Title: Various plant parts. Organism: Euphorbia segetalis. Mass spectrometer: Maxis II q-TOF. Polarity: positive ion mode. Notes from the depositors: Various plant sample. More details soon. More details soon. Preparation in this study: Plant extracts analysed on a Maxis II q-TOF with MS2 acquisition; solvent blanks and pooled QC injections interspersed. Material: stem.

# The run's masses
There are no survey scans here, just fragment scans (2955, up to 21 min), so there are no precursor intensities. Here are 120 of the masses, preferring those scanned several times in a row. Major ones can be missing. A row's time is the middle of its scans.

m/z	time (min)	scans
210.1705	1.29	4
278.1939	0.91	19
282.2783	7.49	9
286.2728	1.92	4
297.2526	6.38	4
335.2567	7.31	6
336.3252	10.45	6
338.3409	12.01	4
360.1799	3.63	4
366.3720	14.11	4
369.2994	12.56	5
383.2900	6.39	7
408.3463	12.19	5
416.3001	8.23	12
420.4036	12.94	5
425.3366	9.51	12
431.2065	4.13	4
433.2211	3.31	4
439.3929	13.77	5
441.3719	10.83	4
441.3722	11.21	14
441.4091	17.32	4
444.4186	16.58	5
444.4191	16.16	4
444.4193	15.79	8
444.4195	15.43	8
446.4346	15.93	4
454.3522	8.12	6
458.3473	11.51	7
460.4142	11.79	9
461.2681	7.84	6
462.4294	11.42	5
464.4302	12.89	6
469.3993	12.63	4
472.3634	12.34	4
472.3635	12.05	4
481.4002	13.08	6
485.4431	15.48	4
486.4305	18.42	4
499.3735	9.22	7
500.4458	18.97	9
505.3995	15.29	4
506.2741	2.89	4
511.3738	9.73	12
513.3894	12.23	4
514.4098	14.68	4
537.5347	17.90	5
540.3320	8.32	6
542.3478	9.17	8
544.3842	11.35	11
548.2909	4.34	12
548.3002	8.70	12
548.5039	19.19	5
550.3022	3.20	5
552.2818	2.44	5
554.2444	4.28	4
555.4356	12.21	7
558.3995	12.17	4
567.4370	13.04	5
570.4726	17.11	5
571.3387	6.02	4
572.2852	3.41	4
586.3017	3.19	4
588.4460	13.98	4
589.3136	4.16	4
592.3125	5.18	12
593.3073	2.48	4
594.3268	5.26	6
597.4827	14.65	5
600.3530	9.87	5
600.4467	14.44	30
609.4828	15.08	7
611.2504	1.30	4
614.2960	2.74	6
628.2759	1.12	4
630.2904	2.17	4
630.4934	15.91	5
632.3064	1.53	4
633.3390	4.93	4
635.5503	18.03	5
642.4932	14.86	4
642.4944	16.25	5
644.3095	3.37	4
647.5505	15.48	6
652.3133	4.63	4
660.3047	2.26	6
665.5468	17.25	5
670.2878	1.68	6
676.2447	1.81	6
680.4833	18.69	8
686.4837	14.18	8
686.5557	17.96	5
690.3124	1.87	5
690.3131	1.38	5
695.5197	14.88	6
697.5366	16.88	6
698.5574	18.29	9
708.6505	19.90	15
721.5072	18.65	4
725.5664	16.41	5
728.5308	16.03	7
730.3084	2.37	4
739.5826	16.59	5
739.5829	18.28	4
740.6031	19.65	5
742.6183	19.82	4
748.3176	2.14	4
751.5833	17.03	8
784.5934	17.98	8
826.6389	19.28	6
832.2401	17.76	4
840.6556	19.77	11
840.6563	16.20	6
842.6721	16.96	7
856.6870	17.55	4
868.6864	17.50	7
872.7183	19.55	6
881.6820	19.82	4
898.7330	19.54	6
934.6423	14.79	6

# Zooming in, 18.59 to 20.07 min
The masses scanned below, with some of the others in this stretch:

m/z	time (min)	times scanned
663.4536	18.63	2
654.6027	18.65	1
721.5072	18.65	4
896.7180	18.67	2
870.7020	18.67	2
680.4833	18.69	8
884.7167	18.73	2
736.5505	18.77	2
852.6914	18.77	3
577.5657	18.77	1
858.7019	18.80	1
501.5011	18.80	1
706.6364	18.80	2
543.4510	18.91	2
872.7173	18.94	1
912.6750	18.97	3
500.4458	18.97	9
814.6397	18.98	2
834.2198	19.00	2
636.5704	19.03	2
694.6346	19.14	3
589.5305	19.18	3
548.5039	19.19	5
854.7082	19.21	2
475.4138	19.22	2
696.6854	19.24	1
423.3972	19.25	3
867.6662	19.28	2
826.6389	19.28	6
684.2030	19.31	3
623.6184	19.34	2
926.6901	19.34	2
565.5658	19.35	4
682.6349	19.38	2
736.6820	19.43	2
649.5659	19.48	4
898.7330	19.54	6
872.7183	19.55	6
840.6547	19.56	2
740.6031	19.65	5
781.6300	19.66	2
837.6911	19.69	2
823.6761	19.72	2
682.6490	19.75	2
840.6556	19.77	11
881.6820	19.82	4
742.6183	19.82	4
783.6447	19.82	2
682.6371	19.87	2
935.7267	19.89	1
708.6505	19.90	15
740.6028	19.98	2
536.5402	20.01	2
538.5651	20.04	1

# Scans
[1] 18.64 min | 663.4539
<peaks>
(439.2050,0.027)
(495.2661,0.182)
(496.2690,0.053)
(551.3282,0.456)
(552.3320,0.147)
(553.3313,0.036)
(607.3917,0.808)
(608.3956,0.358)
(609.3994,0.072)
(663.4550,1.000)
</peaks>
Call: Tris(2,4-di-tert-butylphenyl)phosphate, C42H63O4P, [M+H]+, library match (level 2). SMILES CC(C)(C)c1ccc(OP(=O)(Oc2ccc(C(C)(C)C)cc2C(C)(C)C)Oc2ccc(C(C)(C)C)cc2C(C)(C)C)c(C(C)(C)C)c1. Compound class: Organic acids and derivatives / Organic phosphoric acids and derivatives.
Fragment ions:
- 663.4550: C42H64O4P+ precursor
- 607.3917: C38H56O4P+ (C4H8 lost)
- 551.3282: C34H48O4P+ (C8H16 lost)
- 495.2661: C30H40O4P+ (C12H24 lost)
- 439.2050: C26H32O4P+

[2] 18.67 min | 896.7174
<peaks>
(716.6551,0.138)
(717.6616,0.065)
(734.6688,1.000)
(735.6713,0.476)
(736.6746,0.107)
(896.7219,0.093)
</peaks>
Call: Losses from the precursor: C6H10O5 to 734.6688, C6H12O6 to 716.6551. No confident formula. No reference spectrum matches.

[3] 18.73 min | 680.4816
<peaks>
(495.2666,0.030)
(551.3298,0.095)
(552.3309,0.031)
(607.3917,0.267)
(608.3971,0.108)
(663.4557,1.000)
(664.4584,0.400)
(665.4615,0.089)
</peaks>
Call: Elutes with scan 1, and the two masses fit one molecule, C42H63O4P, as [M+H]+ there and [M+NH4]+ here. Tentatively Tris(2,4-di-tert-butylphenyl)phosphate, CC(C)(C)c1ccc(OP(=O)(Oc2ccc(C(C)(C)C)cc2C(C)(C)C)Oc2ccc(C(C)(C)C)cc2C(C)(C)C)c(C(C)(C)C)c1 (C42H63O4P, [M+NH4]+). (p = 0.67).
Structure candidates for C42H63O4P [M+NH4]+, most likely first:
- 67% Tris(2,4-di-tert-butylphenyl)phosphate, CC(C)(C)c1ccc(OP(=O)(Oc2ccc(C(C)(C)C)cc2C(C)(C)C)Oc2ccc(C(C)(C)C)cc2C(C)(C)C)c(C(C)(C)C)c1
- 33% none of these
Fragment ions:
- 663.4557: C42H64O4P+ (NH3 lost)
- 607.3917: C38H56O4P+ (C4H11N lost)
- 551.3298: C34H48O4P+ (C8H19N lost)

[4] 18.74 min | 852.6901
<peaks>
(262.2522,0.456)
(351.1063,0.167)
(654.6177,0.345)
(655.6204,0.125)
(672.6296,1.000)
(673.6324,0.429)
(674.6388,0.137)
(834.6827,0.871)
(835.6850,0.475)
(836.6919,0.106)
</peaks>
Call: Likely formula C50H93NO9 ([M+H]+, ion C50H94NO9+). (p = 0.90). Likely class: Sphingolipids. A better scan would help confirm this.
Fragment ions:
- 834.6827: C50H92NO8+ (H2O lost)
- 672.6296: C44H82NO3+ (C6H12O6 lost)
- 654.6177: C44H80NO2+ (C6H14O7 lost)
- 262.2522: C18H32N+

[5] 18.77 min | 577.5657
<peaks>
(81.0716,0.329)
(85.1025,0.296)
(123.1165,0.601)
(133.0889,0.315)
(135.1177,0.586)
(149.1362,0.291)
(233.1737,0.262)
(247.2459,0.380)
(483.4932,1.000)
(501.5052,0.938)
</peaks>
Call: Tentative formulas, best first: C37H73N2O2+, score 0.66. If right, neutral C37H72N2O2, [M+H]+. If C37H73N2O2+: fragments: 501.5052 C35H65O+, 135.1177 C10H15+, 123.1165 C9H15+, 85.1025 C6H13+, 81.0716 C6H9+. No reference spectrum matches.

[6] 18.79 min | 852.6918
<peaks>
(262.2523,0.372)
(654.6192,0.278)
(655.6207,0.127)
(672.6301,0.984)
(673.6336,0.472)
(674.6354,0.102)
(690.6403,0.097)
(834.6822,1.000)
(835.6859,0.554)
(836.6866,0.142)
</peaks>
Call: Likely formula C50H93NO9 ([M+H]+, ion C50H94NO9+). (p = 0.98). Likely class: Sphingolipids.
Fragment ions:
- 834.6822: C50H92NO8+ (H2O lost)
- 690.6403: C44H84NO4+ (C6H10O5 lost)
- 672.6301: C44H82NO3+ (C6H12O6 lost)
- 654.6192: C44H80NO2+ (C6H14O7 lost)
- 262.2523: C18H32N+

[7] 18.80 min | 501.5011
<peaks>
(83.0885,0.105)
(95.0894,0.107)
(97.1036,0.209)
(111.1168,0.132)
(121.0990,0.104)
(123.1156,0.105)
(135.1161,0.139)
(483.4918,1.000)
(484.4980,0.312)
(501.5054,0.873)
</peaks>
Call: Ion formula C35H65O+; adduct and structure open. A better scan would help confirm this. (p = 0.93).
Structure candidates for C35H64O [M+H]+, most likely first:
- 16% pentatriaconta-6,9,26,29-tetraen-18-ol, CCCCCC=CCC=CCCCCCCCC(O)CCCCCCCC=CCC=CCCCCC
- 84% none of these
Fragment ions:
- 501.5054: C35H65O+ precursor
- 483.4918: C35H63+ (H2O lost)
- 135.1161: C10H15+
- 123.1156: C9H15+
- 111.1168: C8H15+

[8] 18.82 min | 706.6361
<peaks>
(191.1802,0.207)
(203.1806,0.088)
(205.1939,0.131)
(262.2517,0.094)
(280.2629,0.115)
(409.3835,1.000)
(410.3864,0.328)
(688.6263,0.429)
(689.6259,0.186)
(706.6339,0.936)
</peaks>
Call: Losses from the precursor: H2O to 688.6263. No confident formula. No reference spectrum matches.

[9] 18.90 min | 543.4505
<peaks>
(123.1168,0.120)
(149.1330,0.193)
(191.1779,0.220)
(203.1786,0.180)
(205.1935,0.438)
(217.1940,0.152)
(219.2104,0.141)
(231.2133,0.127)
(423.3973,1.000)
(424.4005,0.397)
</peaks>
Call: Small ions: 149.1330 C11H17+. Tentative formulas, best first: C34H59N2O3+, score 0.24. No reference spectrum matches.

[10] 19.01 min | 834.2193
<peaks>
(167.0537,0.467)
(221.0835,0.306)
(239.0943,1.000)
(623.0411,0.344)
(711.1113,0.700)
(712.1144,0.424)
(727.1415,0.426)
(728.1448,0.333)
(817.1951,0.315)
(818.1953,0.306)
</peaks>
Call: Losses from the precursor: NH3 to 817.1951. No confident formula. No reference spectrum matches.

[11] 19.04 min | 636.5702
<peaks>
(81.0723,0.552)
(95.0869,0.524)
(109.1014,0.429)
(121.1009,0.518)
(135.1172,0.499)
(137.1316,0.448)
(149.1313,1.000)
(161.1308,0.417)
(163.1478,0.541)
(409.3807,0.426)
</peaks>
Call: Likely formula C43H70O2 ([M+NH4]+, ion C43H74NO2+). (p = 0.73).
Fragment ions:
- 409.3807: C30H49+
- 163.1478: C12H19+
- 161.1308: C12H17+
- 149.1313: C11H17+
- 137.1316: C10H17+
- 135.1172: C10H15+
- 121.1009: C9H13+
- 109.1014: C8H13+
- 95.0869: C7H11+

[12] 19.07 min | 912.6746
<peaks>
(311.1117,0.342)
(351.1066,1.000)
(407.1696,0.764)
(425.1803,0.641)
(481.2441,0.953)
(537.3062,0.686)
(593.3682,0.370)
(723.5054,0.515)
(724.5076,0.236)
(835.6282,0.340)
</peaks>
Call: Best ion formula, uncertain: C49H95NNaO12+. This ion alone may not settle the call. (p = 0.70).
Fragment ions:
- 723.5054: C39H72NaO10+ (C10H23NO2 lost)

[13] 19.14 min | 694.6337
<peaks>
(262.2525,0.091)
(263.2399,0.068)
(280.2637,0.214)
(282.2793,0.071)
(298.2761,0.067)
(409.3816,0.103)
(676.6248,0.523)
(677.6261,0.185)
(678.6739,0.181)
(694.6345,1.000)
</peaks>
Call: Likely formula C43H83NO5 ([M+H]+, ion C43H84NO5+). (p = 0.81).
Fragment ions:
- 694.6345: C43H84NO5+ precursor
- 676.6248: C43H82NO4+ (H2O lost)
- 298.2761: C18H36NO2+
- 282.2793: C18H36NO+
- 280.2637: C18H34NO+
- 262.2525: C18H32N+

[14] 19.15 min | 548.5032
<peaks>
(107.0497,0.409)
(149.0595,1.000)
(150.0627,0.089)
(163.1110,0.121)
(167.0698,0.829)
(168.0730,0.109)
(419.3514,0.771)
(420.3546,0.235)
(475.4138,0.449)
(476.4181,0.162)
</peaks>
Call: [M+NH4]+ of C35H62O3; probably Irganox 1076, CCCCCCCCCCCCCCCCCCOC(=O)CCc1cc(C(C)(C)C)c(O)c(C(C)(C)C)c1 or a near isomer. (p = 0.72). Likely class: Fatty Acyls.
Fragment ions:
- 475.4138: C31H55O3+ (C4H11N lost)
- 419.3514: C27H47O3+ (C8H19N lost)
- 167.0698: C9H11O3+
- 163.1110: C11H15O+
- 149.0595: C9H9O2+
- 107.0497: C7H7O+

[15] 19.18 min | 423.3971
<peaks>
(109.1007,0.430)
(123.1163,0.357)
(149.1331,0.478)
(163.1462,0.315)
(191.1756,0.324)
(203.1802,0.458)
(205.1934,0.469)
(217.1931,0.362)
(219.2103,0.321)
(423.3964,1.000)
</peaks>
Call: Best ion formula, uncertain: C31H51+. (p = 0.81).
Fragment ions:
- 423.3964: C31H51+ precursor
- 219.2103: C16H27+
- 217.1931: C16H25+
- 205.1934: C15H25+
- 203.1802: C15H23+
- 163.1462: C12H19+
- 149.1331: C11H17+
- 123.1163: C9H15+
- 109.1007: C8H13+

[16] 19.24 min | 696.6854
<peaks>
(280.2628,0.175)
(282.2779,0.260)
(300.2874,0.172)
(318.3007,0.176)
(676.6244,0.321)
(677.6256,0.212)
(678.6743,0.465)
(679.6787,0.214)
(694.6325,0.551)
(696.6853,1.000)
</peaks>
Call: Ion formula C44H90NO4+; adduct and structure open. (p = 0.91). Likely class: Sphingolipids.
Fragment ions:
- 696.6853: C44H90NO4+ precursor
- 678.6743: C44H88NO3+ (H2O lost)
- 318.3007: C18H40NO3+
- 300.2874: C18H38NO2+
- 282.2779: C18H36NO+
- 280.2628: C18H34NO+

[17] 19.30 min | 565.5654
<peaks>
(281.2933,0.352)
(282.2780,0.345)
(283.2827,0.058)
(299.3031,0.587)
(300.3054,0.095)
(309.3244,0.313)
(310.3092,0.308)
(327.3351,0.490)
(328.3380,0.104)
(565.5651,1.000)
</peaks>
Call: [M+H]+ of C36H72N2O2; probably N-[2-(hexadecanoylamino)ethyl]octadecanamide, CCCCCCCCCCCCCCCCCC(=O)NCCNC(=O)CCCCCCCCCCCCCCC or a near isomer. (p = 0.72).
Fragment ions:
- 565.5651: C36H73N2O2+ precursor
- 327.3351: C20H43N2O+
- 310.3092: C20H40NO+
- 309.3244: C20H41N2+
- 299.3031: C18H39N2O+
- 282.2780: C18H36NO+
- 281.2933: C18H37N2+

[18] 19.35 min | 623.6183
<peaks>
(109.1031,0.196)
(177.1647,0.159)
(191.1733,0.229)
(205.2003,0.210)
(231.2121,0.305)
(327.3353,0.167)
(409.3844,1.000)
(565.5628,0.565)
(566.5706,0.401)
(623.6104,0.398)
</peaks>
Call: No confident formula. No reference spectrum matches.

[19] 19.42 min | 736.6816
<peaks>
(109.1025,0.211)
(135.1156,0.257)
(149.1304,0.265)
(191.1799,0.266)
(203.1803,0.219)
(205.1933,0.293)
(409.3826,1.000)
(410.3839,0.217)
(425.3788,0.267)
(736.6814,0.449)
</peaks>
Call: Small ions: 109.1025 C8H13+. No confident formula. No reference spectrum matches.

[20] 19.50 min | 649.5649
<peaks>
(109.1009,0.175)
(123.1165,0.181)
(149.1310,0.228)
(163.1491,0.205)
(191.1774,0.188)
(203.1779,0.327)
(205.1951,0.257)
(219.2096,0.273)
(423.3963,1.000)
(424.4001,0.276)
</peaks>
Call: Small ions: 163.1491 C12H19+. No confident formula. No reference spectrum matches.

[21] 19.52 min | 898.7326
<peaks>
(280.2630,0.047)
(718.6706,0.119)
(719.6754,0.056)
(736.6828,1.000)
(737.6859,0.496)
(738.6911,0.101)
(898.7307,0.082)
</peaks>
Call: A weak lead: HexCer 46:2;O4, C52H99NO10, [M+H]+. (p = 0.50).
Fragment ions:
- 898.7307: C52H100NO10+ precursor
- 736.6828: C46H90NO5+ (C6H10O5 lost)
- 718.6706: C46H88NO4+ (C6H12O6 lost)
- 280.2630: C18H34NO+

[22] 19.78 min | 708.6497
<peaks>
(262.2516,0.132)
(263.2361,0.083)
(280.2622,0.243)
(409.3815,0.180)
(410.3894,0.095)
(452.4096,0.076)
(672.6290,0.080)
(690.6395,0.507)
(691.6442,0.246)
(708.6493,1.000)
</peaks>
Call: A weak lead: Cer 44:2;O4, C44H85NO5, [M+H]+. (p = 0.69).
Fragment ions:
- 708.6493: C44H86NO5+ precursor
- 690.6395: C44H84NO4+ (H2O lost)
- 672.6290: C44H82NO3+ (2 H2O lost)
- 452.4096: C28H54NO3+
- 280.2622: C18H34NO+
- 263.2361: C18H31O+
- 262.2516: C18H32N+

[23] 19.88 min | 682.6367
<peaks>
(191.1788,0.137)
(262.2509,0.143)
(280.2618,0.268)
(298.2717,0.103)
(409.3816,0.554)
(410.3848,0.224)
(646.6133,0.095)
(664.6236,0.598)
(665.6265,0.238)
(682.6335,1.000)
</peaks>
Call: A weak lead: Cer 42:1;O4, C42H83NO5, [M+H]+. (p = 0.51).
Fragment ions:
- 682.6335: C42H84NO5+ precursor
- 664.6236: C42H82NO4+ (H2O lost)
- 646.6133: C42H80NO3+ (2 H2O lost)
- 298.2717: C18H36NO2+
- 280.2618: C18H34NO+
- 262.2509: C18H32N+
- 191.1788: C14H23+

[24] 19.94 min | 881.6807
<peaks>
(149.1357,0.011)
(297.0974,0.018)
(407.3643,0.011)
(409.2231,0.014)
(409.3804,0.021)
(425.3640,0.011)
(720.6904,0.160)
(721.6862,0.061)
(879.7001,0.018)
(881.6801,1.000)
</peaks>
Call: Best ion formula, uncertain: C50H93N2O10+. This ion alone may not settle the call. (p = 0.73).
Fragment ions:
- 881.6801: C50H93N2O10+ precursor
- 721.6862: C45H89N2O4+ (C5H4O6 lost)
- 720.6904: C46H90NO4+ (C4H3NO6 lost)
- 425.3640: C26H49O4+
- 297.0974: C14H17O7+

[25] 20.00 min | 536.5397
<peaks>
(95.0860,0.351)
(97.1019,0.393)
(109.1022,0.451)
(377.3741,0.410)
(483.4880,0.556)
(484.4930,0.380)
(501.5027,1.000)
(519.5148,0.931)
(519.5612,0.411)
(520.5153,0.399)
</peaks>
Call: Best ion formula, uncertain: C35H70NO2+. (p = 0.77).
Fragment ions:
- 519.5148: C35H67O2+ (NH3 lost)
- 501.5027: C35H65O+ (H2O + NH3 lost)
- 483.4880: C35H63+ (2 H2O + NH3 lost)
- 377.3741: C26H49O+ (C9H21NO lost)
- 109.1022: C8H13+
- 97.1019: C7H13+
- 95.0860: C7H11+

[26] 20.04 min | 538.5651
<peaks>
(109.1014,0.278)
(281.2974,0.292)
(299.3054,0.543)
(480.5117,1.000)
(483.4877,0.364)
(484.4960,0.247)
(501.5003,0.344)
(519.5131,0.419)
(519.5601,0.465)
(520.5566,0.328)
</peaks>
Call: Losses from the precursor: H2O to 520.5566. No confident formula. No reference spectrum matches.

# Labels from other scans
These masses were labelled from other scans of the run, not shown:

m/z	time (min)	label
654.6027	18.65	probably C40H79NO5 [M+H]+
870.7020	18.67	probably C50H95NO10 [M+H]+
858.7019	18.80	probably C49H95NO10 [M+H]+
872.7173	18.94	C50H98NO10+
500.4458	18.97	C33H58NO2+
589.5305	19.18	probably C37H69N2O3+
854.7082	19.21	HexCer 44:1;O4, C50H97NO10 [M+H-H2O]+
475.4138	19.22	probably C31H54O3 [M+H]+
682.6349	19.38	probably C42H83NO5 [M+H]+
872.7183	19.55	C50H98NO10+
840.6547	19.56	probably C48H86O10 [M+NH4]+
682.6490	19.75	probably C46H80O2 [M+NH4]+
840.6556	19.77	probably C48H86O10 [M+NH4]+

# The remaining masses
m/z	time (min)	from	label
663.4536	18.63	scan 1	putatively Tris(2,4-di-tert-butylphenyl)phosphate, C42H63O4P [M+H]+, usually a lab contaminant
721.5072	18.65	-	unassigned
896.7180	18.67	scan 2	unassigned
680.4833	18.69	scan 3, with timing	probably [M+NH4]+ of the molecule that gives 663.4536 (putatively Tris(2,4-di-tert-butylphenyl)phosphate), usually a lab contaminant
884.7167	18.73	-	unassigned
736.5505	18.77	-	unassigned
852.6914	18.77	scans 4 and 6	probably C50H93NO9 [M+H]+
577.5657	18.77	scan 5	unassigned
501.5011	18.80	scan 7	probably C35H65O+
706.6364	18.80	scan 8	unassigned
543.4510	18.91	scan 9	unassigned
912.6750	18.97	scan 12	tentatively C49H95NNaO12+
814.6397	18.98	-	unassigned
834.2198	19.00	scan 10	unassigned
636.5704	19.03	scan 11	probably C43H70O2 [M+NH4]+
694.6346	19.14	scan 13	probably C43H83NO5 [M+H]+
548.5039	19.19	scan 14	likely Irganox 1076 or an isomer, C35H62O3 [M+NH4]+, usually a lab contaminant
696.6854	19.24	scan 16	C44H90NO4+
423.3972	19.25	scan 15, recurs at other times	tentatively C31H51+ (perhaps background, or a peak's tail)
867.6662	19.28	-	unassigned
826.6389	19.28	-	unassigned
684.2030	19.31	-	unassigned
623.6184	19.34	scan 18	unassigned
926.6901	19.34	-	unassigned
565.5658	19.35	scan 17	likely N-[2-(hexadecanoylamino)ethyl]octadecanamide or an isomer, C36H72N2O2 [M+H]+, usually a lab contaminant
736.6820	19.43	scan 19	unassigned
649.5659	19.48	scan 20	unassigned
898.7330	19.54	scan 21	tentatively HexCer 46:2;O4, C52H99NO10 [M+H]+
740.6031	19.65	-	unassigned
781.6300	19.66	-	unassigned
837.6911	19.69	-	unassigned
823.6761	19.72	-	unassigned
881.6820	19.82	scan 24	tentatively C50H93N2O10+
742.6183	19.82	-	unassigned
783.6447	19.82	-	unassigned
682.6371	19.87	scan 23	tentatively Cer 42:1;O4, C42H83NO5 [M+H]+
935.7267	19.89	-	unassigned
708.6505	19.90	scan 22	tentatively Cer 44:2;O4, C44H85NO5 [M+H]+
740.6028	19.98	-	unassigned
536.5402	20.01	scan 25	tentatively C35H70NO2+
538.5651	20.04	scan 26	unassigned

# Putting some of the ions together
- At 18.63 min, 2 masses probably come from one molecule, putatively Tris(2,4-di-tert-butylphenyl)phosphate (C42H63O4P), usually a lab contaminant: 663.4536 [M+H]+ and 680.4833 [M+NH4]+.